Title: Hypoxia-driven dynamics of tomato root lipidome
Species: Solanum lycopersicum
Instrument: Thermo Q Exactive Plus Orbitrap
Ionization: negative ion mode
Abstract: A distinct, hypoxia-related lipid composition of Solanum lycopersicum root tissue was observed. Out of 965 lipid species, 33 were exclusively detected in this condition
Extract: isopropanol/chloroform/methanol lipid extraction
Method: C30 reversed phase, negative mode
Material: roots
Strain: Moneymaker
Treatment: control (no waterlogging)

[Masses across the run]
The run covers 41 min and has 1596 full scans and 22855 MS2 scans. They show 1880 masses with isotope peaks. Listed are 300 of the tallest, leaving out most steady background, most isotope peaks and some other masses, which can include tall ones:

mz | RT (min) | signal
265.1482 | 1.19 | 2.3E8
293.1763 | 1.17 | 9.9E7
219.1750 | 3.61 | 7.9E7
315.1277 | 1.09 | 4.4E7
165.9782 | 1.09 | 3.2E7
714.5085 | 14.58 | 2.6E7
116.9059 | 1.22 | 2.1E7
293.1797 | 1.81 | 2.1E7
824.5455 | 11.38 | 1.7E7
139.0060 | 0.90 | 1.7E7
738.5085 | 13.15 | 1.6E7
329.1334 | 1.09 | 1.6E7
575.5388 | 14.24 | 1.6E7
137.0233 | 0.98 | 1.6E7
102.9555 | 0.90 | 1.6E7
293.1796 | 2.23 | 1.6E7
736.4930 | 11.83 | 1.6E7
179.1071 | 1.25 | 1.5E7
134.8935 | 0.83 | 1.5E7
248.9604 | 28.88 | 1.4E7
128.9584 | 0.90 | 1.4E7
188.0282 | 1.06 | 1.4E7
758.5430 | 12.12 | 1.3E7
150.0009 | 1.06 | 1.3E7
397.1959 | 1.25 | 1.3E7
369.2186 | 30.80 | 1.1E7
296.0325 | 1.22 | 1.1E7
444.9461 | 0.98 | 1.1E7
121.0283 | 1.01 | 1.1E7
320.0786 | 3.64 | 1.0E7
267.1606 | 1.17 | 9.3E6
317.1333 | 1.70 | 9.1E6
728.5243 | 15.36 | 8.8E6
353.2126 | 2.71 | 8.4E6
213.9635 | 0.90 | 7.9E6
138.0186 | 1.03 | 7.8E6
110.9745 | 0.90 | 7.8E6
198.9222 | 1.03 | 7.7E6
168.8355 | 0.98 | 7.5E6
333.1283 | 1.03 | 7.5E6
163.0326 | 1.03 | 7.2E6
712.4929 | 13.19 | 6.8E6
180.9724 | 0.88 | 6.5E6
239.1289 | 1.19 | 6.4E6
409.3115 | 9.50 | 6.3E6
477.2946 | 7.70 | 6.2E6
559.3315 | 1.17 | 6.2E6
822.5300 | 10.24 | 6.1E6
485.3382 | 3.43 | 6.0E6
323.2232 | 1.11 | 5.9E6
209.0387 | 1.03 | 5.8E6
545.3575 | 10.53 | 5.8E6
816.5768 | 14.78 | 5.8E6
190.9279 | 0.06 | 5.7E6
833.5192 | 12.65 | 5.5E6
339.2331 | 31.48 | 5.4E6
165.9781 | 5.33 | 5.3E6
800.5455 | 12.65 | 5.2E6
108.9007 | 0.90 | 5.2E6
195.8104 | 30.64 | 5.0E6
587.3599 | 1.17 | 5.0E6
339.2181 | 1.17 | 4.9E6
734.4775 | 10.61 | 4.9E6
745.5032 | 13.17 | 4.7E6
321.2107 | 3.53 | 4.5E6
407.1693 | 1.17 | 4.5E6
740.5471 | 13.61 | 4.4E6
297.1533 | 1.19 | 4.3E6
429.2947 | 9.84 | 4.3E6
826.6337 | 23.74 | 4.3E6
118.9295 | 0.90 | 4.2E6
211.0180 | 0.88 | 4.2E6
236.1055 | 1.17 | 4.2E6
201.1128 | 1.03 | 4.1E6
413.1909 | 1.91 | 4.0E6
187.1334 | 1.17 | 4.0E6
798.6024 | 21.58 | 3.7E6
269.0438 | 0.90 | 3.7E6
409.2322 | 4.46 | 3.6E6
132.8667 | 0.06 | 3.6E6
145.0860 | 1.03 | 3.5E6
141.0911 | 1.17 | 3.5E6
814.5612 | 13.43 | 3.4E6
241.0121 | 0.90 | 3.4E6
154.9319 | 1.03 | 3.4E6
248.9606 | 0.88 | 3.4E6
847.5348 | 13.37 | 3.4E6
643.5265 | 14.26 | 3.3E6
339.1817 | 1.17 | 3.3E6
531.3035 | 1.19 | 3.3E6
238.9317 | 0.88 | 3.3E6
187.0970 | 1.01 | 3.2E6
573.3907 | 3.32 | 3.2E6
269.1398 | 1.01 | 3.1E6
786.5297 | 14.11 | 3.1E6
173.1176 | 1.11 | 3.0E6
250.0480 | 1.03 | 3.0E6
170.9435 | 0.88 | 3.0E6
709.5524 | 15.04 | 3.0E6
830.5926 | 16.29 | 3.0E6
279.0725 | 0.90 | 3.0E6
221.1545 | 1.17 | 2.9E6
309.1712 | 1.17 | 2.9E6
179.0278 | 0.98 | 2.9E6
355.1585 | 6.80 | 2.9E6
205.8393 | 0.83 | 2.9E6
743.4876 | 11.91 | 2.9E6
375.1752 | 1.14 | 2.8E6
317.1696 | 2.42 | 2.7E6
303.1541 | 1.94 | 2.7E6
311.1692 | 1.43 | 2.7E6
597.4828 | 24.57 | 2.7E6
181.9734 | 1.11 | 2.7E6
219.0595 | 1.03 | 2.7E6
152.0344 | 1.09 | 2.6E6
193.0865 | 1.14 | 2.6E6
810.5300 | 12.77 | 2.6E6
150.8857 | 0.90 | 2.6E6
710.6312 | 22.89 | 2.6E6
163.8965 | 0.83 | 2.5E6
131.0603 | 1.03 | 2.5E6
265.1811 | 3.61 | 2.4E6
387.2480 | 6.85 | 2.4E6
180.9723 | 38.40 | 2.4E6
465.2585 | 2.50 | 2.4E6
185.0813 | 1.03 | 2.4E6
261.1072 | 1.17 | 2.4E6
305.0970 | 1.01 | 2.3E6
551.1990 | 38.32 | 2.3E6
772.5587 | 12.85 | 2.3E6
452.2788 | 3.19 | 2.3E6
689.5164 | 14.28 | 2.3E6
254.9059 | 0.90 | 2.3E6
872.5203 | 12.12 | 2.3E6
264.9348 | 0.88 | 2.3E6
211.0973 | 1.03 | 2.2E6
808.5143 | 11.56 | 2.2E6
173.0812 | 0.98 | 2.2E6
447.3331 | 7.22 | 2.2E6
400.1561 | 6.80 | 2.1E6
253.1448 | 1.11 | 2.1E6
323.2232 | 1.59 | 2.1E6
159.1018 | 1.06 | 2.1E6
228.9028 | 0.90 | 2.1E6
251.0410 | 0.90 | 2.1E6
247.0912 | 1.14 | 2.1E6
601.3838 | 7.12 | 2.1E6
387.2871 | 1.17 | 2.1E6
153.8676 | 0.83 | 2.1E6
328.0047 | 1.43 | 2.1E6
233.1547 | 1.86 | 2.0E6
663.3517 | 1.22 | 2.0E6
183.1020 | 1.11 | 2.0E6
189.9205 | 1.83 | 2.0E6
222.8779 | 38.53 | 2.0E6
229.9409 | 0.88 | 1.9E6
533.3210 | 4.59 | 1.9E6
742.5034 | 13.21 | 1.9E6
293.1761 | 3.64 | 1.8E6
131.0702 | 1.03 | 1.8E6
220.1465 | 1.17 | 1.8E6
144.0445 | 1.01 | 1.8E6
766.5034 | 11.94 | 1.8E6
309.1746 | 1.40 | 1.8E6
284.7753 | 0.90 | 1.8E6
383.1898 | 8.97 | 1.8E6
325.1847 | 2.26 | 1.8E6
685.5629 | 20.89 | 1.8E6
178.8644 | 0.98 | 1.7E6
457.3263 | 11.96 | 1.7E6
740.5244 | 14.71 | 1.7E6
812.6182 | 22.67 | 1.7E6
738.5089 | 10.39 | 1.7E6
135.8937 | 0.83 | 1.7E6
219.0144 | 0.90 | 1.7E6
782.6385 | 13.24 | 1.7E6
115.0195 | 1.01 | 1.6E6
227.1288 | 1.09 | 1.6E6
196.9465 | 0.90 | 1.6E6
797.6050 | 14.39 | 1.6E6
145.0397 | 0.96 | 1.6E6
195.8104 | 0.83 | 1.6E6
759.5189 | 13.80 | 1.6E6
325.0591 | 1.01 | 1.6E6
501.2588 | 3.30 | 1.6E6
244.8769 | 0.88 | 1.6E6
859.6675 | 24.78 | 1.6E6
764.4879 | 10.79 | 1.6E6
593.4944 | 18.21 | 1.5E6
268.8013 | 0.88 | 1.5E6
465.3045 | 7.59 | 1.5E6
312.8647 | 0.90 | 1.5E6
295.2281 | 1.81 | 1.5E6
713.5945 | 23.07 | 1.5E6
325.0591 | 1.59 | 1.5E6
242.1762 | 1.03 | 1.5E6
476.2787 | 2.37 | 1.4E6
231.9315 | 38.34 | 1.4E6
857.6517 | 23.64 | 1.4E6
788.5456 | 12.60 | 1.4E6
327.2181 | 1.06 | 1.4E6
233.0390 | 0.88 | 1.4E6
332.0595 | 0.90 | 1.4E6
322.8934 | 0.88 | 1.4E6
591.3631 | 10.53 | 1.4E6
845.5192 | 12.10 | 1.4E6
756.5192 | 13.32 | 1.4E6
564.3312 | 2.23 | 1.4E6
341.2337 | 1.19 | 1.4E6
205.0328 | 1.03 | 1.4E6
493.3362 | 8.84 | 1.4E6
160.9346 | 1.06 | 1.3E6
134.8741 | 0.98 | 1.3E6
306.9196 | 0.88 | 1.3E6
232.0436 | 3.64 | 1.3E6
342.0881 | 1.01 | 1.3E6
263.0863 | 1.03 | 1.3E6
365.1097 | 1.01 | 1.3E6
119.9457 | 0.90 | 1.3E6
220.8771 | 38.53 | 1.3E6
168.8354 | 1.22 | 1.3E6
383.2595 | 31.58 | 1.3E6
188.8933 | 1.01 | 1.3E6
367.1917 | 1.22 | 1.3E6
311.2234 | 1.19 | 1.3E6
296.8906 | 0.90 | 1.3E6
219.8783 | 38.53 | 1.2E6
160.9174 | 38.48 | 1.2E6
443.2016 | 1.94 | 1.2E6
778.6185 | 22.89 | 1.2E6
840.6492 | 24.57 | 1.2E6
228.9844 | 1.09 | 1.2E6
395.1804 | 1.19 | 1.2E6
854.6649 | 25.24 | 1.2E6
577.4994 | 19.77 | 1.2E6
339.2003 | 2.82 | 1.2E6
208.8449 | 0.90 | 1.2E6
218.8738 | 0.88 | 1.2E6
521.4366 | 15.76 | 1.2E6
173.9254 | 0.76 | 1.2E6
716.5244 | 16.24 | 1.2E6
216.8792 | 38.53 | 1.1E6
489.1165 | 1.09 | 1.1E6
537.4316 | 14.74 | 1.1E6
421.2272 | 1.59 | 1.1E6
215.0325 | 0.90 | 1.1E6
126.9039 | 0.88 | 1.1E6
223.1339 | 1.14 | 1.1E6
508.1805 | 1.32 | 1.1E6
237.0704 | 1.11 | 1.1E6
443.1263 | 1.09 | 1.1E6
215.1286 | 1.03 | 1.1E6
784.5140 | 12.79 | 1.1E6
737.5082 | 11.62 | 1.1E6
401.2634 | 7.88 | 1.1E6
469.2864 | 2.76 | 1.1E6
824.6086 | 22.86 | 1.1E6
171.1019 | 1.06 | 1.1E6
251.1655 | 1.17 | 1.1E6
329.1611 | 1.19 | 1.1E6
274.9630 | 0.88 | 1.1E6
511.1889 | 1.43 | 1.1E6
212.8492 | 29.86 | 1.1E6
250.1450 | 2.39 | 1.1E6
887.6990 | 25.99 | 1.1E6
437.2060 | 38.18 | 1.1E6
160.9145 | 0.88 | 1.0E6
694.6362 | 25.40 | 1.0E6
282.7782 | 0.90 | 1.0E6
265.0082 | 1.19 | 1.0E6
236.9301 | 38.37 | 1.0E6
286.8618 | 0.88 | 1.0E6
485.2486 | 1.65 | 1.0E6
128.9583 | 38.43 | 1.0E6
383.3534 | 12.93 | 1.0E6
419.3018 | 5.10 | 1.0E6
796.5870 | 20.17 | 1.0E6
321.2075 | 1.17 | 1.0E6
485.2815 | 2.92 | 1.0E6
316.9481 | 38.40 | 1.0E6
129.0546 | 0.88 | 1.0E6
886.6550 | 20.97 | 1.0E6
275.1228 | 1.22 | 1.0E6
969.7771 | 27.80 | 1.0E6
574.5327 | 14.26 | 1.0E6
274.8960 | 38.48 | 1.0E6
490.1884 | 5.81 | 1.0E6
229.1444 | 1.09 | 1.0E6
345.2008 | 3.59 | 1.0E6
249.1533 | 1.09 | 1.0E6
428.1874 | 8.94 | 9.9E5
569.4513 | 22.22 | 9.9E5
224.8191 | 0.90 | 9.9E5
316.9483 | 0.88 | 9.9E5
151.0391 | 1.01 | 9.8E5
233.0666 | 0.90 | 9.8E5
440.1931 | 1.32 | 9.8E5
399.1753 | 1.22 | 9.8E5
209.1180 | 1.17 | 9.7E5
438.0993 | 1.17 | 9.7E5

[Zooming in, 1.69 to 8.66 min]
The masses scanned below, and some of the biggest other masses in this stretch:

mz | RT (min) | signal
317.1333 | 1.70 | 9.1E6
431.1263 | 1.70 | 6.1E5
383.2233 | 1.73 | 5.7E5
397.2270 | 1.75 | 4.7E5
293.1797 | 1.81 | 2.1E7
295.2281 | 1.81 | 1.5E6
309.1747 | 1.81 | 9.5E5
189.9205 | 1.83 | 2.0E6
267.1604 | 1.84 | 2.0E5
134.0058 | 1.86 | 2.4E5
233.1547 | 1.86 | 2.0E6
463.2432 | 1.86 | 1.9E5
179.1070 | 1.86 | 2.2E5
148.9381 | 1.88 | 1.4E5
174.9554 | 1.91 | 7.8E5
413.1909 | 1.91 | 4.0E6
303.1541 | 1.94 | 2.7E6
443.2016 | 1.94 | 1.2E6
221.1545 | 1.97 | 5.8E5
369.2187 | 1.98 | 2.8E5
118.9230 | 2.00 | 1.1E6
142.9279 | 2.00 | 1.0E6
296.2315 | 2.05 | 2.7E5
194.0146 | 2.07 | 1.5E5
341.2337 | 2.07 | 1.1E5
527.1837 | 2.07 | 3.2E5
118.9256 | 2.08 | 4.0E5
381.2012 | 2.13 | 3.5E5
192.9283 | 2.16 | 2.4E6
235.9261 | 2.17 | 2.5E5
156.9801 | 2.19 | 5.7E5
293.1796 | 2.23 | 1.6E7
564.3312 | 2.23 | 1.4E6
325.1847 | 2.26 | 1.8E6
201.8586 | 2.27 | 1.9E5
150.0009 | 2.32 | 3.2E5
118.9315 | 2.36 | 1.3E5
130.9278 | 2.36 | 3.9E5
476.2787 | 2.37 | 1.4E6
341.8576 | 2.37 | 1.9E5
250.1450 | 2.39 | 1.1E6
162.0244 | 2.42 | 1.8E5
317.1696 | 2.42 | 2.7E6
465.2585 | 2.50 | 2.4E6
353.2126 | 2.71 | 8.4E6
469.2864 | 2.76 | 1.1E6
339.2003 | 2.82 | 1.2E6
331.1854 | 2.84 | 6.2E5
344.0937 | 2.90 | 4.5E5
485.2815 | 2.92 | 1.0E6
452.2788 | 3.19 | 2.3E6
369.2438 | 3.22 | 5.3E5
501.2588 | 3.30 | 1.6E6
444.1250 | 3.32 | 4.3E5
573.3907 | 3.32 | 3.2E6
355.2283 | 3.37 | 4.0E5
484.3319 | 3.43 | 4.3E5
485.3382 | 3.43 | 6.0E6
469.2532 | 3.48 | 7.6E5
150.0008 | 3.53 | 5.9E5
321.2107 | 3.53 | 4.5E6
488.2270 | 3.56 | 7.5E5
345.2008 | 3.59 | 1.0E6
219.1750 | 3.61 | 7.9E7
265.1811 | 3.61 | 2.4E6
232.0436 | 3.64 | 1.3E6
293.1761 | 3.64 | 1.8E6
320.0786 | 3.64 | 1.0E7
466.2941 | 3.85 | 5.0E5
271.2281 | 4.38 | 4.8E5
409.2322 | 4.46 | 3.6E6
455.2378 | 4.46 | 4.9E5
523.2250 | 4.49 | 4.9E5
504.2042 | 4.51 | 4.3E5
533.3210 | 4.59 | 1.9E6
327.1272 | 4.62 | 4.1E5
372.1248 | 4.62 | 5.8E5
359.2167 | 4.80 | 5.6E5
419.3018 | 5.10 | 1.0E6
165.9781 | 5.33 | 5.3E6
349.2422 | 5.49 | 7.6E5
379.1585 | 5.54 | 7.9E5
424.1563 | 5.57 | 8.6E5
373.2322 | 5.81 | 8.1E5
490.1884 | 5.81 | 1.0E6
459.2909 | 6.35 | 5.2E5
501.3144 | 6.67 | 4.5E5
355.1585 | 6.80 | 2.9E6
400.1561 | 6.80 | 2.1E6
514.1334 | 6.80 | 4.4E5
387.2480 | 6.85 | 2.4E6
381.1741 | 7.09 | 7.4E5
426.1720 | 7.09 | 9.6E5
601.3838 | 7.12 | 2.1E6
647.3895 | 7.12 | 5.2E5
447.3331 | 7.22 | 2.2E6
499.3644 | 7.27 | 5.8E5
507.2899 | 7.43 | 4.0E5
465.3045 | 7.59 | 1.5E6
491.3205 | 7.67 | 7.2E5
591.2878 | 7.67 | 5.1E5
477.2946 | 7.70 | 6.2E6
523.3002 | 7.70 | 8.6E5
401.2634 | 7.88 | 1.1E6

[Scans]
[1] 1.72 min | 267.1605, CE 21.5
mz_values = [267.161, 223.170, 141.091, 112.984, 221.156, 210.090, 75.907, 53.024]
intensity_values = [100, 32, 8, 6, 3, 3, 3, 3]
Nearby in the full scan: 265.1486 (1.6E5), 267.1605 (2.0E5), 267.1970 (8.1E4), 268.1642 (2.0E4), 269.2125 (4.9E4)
Ion formula C15H23O4-; adduct and structure open. (p = 1.00).
Fragment ions: 267.161 = C15H23O4- (precursor); 223.170 = C14H23O2- (loss of CO2); 221.156 = C14H21O2- (loss of CH2O2)

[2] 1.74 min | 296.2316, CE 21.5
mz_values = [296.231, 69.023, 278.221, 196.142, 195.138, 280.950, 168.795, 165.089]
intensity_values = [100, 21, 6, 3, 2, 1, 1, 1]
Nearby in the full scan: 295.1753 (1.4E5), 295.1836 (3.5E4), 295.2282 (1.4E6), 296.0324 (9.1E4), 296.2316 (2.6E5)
Ion formula C18H31O3-; adduct and structure open. The selected precursor is its M+1 isotope peak.

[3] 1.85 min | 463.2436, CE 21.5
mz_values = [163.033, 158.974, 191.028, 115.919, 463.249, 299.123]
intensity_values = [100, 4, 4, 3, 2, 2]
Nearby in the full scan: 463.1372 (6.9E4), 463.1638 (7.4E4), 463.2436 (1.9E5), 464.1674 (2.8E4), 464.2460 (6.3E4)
Best ion formula, uncertain: C28H35N2O2S-. (p = 0.57).
Fragment ions: 191.028 = C9H7N2OS-; 163.033 = C8H7N2S-

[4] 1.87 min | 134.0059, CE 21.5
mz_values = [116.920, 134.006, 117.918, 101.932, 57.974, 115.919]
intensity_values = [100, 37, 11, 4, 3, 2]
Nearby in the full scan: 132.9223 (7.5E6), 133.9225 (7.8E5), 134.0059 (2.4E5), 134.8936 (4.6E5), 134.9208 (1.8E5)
Likely inorganic or metal-containing ion. (p = 0.80) The spectrum may be mixed.

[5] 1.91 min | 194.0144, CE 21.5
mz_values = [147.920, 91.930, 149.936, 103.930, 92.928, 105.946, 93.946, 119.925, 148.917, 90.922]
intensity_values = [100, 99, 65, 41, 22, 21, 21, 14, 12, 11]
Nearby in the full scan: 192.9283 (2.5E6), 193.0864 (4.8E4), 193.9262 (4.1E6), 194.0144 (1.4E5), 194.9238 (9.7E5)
Likely inorganic or metal-containing ion. (p = 0.80) The spectrum may be mixed.

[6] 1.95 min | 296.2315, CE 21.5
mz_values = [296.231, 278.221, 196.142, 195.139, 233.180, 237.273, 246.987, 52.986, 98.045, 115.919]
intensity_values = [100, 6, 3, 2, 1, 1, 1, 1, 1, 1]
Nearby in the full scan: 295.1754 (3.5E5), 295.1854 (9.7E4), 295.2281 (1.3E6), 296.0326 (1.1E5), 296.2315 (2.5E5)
Ion formula C18H31O3-; adduct and structure open. The selected precursor is its M+1 isotope peak.

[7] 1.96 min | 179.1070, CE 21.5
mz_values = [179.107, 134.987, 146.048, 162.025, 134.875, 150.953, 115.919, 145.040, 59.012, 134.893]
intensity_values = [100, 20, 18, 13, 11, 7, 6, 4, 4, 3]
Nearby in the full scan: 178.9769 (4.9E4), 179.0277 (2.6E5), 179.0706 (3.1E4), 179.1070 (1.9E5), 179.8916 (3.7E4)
Likely inorganic or metal-containing ion. A better scan would help confirm this. (p = 0.78) The spectrum may be mixed.

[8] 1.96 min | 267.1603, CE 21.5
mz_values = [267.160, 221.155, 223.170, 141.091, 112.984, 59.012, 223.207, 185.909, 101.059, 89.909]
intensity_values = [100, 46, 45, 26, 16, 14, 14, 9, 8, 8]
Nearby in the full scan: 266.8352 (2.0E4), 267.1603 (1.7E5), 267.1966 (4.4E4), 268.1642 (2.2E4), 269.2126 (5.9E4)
Ion formula C15H23O4-; adduct and structure open. A better scan would help confirm this.

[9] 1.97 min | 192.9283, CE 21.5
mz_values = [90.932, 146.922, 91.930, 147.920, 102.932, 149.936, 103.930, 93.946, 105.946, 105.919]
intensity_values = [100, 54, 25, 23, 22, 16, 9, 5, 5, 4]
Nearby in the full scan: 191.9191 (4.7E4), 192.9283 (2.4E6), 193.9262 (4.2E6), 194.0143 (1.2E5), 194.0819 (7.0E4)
Likely inorganic or metal-containing ion. (p = 0.80)

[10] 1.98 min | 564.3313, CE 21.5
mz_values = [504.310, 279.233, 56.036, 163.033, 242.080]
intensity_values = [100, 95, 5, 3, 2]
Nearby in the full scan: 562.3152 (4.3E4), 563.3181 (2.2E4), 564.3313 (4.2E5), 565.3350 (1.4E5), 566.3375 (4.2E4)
[M+HCOO]- of LPC 18:2, C26H50NO7P (rule-based lipid annotation).
Fragment ions: 504.310 = C25H47NO7P- (loss of C2H4O2); 279.233 = C18H31O2-

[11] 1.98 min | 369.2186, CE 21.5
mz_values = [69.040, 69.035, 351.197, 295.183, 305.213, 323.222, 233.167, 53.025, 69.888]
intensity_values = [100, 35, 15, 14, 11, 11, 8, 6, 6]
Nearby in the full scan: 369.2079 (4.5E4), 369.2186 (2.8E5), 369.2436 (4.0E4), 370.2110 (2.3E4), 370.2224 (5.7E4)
Best ion formula, uncertain: C22H29N2O3-. A better scan would help confirm this.

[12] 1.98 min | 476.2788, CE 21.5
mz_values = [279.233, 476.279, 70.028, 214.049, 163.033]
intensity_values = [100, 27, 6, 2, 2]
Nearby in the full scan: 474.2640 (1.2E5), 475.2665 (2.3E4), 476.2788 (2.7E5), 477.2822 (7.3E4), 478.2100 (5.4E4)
[M-H]- of LPE 18:2, C23H44NO7P (rule-based lipid annotation).
Fragment ions: 476.279 = C23H43NO7P- (precursor); 279.233 = C18H31O2- (loss of C5H12NO5P)

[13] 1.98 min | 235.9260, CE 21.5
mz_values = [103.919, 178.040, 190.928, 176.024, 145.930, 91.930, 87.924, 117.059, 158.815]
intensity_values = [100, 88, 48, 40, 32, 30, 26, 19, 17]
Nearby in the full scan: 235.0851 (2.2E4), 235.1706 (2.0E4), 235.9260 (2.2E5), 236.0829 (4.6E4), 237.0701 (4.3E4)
Likely inorganic or metal-containing ion. (p = 0.80)

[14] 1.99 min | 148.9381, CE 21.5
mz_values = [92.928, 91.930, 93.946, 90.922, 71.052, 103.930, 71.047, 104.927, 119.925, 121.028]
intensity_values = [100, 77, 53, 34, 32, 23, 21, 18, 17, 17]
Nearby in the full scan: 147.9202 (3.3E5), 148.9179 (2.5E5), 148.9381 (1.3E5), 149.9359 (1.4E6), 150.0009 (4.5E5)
Likely inorganic or metal-containing ion. (p = 0.80) The spectrum may be mixed.

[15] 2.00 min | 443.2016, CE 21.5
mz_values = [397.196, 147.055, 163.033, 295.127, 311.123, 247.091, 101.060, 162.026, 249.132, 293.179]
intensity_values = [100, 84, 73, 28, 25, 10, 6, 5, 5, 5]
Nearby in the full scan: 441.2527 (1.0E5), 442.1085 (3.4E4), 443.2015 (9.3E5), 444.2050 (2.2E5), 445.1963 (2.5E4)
Best ion formula, uncertain: C24H31N2O4S-. (p = 0.51).
Fragment ions: 397.196 = C23H29N2O2S- (loss of CH2O2); 311.123 = C18H19N2OS- (loss of C6H12O3); 295.127 = C18H19N2S- (loss of C6H12O4); 249.132 = C15H21OS- (loss of C9H10N2O3); 247.091 = C13H15N2OS- (loss of C11H16O3); 163.033 = C8H7N2S-

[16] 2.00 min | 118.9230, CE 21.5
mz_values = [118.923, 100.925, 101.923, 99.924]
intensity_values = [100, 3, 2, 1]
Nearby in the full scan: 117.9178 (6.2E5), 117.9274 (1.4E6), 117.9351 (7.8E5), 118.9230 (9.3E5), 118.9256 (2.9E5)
Likely inorganic or metal-containing ion. (p = 0.80)

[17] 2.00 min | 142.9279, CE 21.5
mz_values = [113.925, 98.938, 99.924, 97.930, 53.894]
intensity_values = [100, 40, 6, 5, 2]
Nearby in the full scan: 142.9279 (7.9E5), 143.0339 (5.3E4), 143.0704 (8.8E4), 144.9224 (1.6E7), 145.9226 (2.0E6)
Likely inorganic or metal-containing ion. (p = 0.80)

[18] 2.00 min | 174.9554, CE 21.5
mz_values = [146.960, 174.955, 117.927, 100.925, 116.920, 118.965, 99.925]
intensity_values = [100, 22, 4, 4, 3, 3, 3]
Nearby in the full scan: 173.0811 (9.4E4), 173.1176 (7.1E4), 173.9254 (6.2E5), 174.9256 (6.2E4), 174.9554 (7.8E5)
Likely inorganic or metal-containing ion. (p = 0.80)

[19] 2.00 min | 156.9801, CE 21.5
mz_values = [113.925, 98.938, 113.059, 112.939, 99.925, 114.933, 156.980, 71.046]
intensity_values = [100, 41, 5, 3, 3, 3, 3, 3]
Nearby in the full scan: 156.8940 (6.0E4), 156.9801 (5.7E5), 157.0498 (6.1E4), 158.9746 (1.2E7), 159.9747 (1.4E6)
Likely inorganic or metal-containing ion. (p = 0.80)

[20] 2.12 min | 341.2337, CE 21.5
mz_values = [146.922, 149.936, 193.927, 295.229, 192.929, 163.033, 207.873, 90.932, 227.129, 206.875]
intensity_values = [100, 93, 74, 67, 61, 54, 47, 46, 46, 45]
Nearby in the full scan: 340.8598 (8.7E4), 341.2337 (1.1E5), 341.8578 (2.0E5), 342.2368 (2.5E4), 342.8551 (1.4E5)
Ion formula C19H33O5-; adduct and structure open. Much of the strong signal is not assigned to this ion. The spectrum may be mixed.

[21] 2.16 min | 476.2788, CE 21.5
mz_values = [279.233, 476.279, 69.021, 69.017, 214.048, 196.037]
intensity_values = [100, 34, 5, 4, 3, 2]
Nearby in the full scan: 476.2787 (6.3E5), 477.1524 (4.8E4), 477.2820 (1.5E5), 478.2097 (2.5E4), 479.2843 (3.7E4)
Fragments are those of a lysophosphatidylethanolamine. Mass fits LPE 18:2, C23H44NO7P, as [M-H]-. The chain is known only by its carbons and double bonds.
Fragment ions: 476.279 = C23H43NO7P- (precursor); 279.233 = C18H31O2- (loss of C5H12NO5P)

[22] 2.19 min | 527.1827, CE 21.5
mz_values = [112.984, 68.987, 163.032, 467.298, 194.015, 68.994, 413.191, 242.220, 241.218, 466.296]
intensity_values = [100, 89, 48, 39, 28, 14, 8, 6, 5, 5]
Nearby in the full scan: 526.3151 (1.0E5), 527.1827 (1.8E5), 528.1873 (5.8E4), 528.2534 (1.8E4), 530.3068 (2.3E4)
Best ion formula, uncertain: C25H30F3N2O5S-. Another ion of the same compound would help confirm this.

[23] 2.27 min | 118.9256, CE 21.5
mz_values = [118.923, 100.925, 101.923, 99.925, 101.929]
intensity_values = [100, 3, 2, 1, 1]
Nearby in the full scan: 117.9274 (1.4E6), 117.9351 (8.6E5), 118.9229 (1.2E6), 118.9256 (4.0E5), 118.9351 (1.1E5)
Likely inorganic or metal-containing ion. (p = 0.80)

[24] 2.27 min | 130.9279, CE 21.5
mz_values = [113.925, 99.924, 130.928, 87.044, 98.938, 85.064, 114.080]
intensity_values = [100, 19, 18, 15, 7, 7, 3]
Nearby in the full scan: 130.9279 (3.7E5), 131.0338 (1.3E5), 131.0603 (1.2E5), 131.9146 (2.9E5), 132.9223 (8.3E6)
Likely inorganic or metal-containing ion. (p = 0.80)

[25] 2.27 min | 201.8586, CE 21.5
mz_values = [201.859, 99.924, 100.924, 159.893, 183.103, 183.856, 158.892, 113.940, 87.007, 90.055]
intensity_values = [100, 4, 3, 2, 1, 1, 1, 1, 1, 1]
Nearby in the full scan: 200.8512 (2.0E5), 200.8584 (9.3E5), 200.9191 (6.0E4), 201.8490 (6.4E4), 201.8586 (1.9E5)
Likely inorganic or metal-containing ion. (p = 0.80)

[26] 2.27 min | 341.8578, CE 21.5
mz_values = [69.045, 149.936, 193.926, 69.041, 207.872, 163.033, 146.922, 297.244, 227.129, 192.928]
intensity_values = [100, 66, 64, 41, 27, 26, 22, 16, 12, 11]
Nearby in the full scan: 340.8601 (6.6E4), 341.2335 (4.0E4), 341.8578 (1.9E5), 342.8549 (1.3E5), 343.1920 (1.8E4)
Likely inorganic or metal-containing ion. (p = 0.80)

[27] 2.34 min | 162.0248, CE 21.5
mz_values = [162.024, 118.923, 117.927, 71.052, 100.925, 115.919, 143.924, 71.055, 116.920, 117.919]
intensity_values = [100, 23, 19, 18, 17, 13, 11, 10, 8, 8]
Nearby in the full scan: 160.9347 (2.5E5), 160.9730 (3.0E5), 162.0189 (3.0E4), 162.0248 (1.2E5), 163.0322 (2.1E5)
Likely inorganic or metal-containing ion. (p = 0.80)

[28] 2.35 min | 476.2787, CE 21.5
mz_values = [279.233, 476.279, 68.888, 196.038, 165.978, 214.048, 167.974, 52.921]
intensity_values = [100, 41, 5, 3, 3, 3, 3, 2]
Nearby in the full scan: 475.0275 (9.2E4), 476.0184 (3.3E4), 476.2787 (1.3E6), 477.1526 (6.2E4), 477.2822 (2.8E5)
Level 3: LPE 18:2 | C23H44NO7P | [M-H]-.
Fragment ions: 476.279 = C23H43NO7P- (precursor); 279.233 = C18H31O2- (loss of C5H12NO5P)

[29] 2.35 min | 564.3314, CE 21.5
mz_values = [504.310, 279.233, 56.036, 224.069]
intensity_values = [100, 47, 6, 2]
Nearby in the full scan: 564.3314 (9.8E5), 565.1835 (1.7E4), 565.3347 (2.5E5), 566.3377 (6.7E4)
lysophosphatidylcholine; LPC 18:2; C26H50NO7P; [M+HCOO]-. Double-bond position and branching are not determined.
Fragment ions: 504.310 = C25H47NO7P- (loss of C2H4O2); 279.233 = C18H31O2-

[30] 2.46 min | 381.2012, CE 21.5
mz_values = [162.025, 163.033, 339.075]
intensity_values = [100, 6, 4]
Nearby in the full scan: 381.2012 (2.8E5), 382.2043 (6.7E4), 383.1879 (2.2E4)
Best ion formula, uncertain: C23H29N2OS-. (p = 0.65).
Fragment ions: 163.033 = C8H7N2S-; 162.025 = C8H6N2S-•
Structure candidates for C23H30N2OS [M-H]-, most likely first: Cc1ccc2nc(SCc3cc(C(C)(C)C)c(O)c(C(C)(C)C)c3)[nH]c2c1 (in silico): 15%; none of these: 85%

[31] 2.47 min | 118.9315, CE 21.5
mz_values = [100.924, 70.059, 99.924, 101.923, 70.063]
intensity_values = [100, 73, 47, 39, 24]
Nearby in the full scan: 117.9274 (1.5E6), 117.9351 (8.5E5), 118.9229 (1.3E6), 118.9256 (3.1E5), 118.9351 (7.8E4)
Likely inorganic or metal-containing ion. (p = 0.80) The spectrum may be mixed.

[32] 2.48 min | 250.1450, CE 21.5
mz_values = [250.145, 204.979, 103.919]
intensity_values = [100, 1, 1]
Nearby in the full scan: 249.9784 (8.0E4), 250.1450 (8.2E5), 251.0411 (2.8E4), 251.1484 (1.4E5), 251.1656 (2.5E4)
Likely inorganic or metal-containing ion. A better scan would help confirm this. (p = 0.78)

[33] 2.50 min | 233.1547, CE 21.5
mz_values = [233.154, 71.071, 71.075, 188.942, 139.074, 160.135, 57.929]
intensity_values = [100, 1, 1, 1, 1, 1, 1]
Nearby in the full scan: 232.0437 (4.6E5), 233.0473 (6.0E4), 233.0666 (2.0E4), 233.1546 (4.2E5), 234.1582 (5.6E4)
Best ion formula, uncertain: C15H21O2-. Possibly formed in the source.

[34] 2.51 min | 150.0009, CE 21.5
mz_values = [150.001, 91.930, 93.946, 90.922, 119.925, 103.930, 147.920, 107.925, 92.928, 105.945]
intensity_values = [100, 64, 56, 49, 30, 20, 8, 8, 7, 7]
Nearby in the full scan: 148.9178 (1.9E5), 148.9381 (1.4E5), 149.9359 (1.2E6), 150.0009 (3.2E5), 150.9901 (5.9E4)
Likely inorganic or metal-containing ion. (p = 0.80) The spectrum may be mixed.

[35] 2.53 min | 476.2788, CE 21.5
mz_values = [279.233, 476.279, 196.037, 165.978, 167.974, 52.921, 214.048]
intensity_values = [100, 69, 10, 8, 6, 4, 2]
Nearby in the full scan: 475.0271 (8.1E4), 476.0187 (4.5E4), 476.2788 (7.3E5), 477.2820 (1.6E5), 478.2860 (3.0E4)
Fragments are those of a lysophosphatidylethanolamine. Mass fits LPE 18:2, C23H44NO7P, as [M-H]-.
Fragment ions: 476.279 = C23H43NO7P- (precursor); 279.233 = C18H31O2- (loss of C5H12NO5P); 196.037 = C5H11NO5P-

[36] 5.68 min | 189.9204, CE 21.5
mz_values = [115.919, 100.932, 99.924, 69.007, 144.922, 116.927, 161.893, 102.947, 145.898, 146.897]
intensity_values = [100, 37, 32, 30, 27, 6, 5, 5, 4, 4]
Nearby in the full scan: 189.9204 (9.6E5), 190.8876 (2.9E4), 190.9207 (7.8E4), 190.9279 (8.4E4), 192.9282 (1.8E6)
Likely inorganic or metal-containing ion. (p = 0.80)

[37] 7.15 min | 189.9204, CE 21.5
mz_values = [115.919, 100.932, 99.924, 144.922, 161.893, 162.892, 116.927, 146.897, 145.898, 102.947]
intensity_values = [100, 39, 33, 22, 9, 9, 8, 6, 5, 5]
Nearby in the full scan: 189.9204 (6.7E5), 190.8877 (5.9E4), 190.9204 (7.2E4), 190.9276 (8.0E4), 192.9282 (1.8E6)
Likely inorganic or metal-containing ion. (p = 0.80)

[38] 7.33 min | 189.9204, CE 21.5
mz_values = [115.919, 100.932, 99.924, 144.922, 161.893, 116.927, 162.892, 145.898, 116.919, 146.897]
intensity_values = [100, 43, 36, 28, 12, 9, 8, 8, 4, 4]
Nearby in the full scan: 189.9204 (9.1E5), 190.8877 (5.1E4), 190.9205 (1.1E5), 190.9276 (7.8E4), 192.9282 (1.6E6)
Likely inorganic or metal-containing ion. (p = 0.80)

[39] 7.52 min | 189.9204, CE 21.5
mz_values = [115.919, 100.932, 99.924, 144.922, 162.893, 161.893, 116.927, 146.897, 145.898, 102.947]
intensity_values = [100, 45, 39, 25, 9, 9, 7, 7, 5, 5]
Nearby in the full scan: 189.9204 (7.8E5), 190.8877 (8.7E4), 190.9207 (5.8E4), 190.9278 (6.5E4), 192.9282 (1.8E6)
Likely inorganic or metal-containing ion. (p = 0.80)

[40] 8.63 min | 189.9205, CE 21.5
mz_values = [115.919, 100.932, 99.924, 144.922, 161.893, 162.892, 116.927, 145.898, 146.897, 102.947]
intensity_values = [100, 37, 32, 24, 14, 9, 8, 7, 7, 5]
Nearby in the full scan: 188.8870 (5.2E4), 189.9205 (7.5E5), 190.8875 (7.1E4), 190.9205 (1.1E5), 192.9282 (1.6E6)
Likely inorganic or metal-containing ion. (p = 0.80)

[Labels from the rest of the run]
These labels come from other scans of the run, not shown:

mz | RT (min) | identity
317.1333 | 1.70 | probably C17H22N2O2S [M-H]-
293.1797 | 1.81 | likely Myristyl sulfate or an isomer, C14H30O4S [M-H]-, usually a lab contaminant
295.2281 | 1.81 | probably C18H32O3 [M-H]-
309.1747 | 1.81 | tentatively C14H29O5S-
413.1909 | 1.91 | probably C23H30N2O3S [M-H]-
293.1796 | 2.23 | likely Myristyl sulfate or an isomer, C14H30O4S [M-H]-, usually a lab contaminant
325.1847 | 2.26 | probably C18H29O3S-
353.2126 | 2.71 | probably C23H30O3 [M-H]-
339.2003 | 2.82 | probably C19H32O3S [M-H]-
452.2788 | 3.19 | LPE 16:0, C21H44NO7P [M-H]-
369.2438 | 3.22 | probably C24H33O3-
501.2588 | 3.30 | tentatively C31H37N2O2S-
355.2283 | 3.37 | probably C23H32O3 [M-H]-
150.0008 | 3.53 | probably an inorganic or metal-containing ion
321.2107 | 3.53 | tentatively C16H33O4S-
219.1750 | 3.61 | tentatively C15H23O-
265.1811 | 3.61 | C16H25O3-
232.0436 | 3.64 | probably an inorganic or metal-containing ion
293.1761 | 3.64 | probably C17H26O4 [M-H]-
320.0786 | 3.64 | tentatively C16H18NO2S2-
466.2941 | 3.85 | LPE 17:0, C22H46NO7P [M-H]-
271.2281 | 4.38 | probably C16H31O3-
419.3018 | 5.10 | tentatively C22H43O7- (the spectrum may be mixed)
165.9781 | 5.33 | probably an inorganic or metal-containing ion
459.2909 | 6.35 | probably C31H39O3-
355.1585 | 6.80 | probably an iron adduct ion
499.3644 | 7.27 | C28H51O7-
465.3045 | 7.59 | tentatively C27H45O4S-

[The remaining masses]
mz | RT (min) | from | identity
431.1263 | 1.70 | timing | probably [M+CF3COO]- of the molecule that gives 317.1333 (C17H22N2O2S)
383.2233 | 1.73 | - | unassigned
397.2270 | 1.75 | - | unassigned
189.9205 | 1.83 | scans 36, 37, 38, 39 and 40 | probably an inorganic or metal-containing ion
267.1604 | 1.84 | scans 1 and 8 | C15H23O4-
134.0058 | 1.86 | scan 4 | probably an inorganic or metal-containing ion
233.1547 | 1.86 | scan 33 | tentatively C15H21O2-
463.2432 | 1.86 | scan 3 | tentatively C28H35N2O2S-
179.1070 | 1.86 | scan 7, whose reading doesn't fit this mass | unassigned
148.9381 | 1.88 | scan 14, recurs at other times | probably an inorganic or metal-containing ion (perhaps background, or a peak's tail)
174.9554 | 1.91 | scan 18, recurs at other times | probably an inorganic or metal-containing ion (perhaps background, or a peak's tail)
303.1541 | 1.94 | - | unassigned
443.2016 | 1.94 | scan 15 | tentatively C24H31N2O4S-
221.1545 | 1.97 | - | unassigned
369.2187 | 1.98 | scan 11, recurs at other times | tentatively C22H29N2O3- (perhaps background, or a peak's tail)
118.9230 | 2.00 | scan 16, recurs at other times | probably an inorganic or metal-containing ion (perhaps background, or a peak's tail)
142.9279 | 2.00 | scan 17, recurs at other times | probably an inorganic or metal-containing ion (perhaps background, or a peak's tail)
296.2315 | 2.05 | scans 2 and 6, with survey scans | probably an isotope peak of 295.2281
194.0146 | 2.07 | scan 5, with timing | probably an in-source fragment of the molecule that gives 527.1837 (tentatively C25H30F3N2O5S-)
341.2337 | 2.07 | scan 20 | probably C19H33O5- (the spectrum may be mixed)
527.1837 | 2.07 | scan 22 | tentatively C25H30F3N2O5S-
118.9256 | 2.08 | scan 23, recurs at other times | probably an inorganic or metal-containing ion (perhaps background, or a peak's tail)
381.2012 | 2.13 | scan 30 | tentatively C23H29N2OS-
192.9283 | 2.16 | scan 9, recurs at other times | probably an inorganic or metal-containing ion (perhaps background, or a peak's tail)
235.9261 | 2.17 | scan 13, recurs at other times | probably an inorganic or metal-containing ion (perhaps background, or a peak's tail)
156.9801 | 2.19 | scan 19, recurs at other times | probably an inorganic or metal-containing ion (perhaps background, or a peak's tail)
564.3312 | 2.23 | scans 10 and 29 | LPC 18:2, C26H50NO7P [M+HCOO]-
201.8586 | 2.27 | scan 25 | probably an inorganic or metal-containing ion
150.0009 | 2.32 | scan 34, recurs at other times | probably an inorganic or metal-containing ion (perhaps background, or a peak's tail)
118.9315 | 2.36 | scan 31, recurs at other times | probably an inorganic or metal-containing ion (perhaps background, or a peak's tail)
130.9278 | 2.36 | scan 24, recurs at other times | probably an inorganic or metal-containing ion (perhaps background, or a peak's tail)
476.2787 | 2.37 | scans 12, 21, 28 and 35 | LPE 18:2, C23H44NO7P [M-H]-
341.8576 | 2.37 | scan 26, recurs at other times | probably an inorganic or metal-containing ion (perhaps background, or a peak's tail)
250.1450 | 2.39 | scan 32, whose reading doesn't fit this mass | unassigned
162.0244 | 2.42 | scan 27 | probably an inorganic or metal-containing ion
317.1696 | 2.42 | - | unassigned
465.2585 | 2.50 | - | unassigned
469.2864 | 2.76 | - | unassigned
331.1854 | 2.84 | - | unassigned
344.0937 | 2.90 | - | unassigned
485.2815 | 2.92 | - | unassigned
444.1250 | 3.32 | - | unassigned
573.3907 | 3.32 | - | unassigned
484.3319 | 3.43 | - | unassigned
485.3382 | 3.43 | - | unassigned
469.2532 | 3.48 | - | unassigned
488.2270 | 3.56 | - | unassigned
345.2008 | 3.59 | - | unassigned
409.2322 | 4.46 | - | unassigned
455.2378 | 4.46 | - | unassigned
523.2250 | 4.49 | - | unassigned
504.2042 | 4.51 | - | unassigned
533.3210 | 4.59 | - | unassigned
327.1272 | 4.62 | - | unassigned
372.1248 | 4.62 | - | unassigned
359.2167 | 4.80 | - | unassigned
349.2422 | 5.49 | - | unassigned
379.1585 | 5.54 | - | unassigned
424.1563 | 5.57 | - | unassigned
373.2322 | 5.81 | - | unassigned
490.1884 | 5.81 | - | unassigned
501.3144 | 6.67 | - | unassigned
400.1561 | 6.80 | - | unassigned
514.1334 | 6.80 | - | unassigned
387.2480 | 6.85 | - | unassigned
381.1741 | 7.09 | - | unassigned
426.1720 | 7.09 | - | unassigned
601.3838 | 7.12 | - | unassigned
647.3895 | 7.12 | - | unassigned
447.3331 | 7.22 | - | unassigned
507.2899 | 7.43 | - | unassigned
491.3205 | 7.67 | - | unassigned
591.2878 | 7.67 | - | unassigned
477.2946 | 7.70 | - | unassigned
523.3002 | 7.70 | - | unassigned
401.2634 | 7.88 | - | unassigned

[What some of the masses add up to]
- At 1.70 min, 2 masses probably come from one molecule, C17H22N2O2S: 317.1333 [M-H]- and 431.1263 [M+CF3COO]-.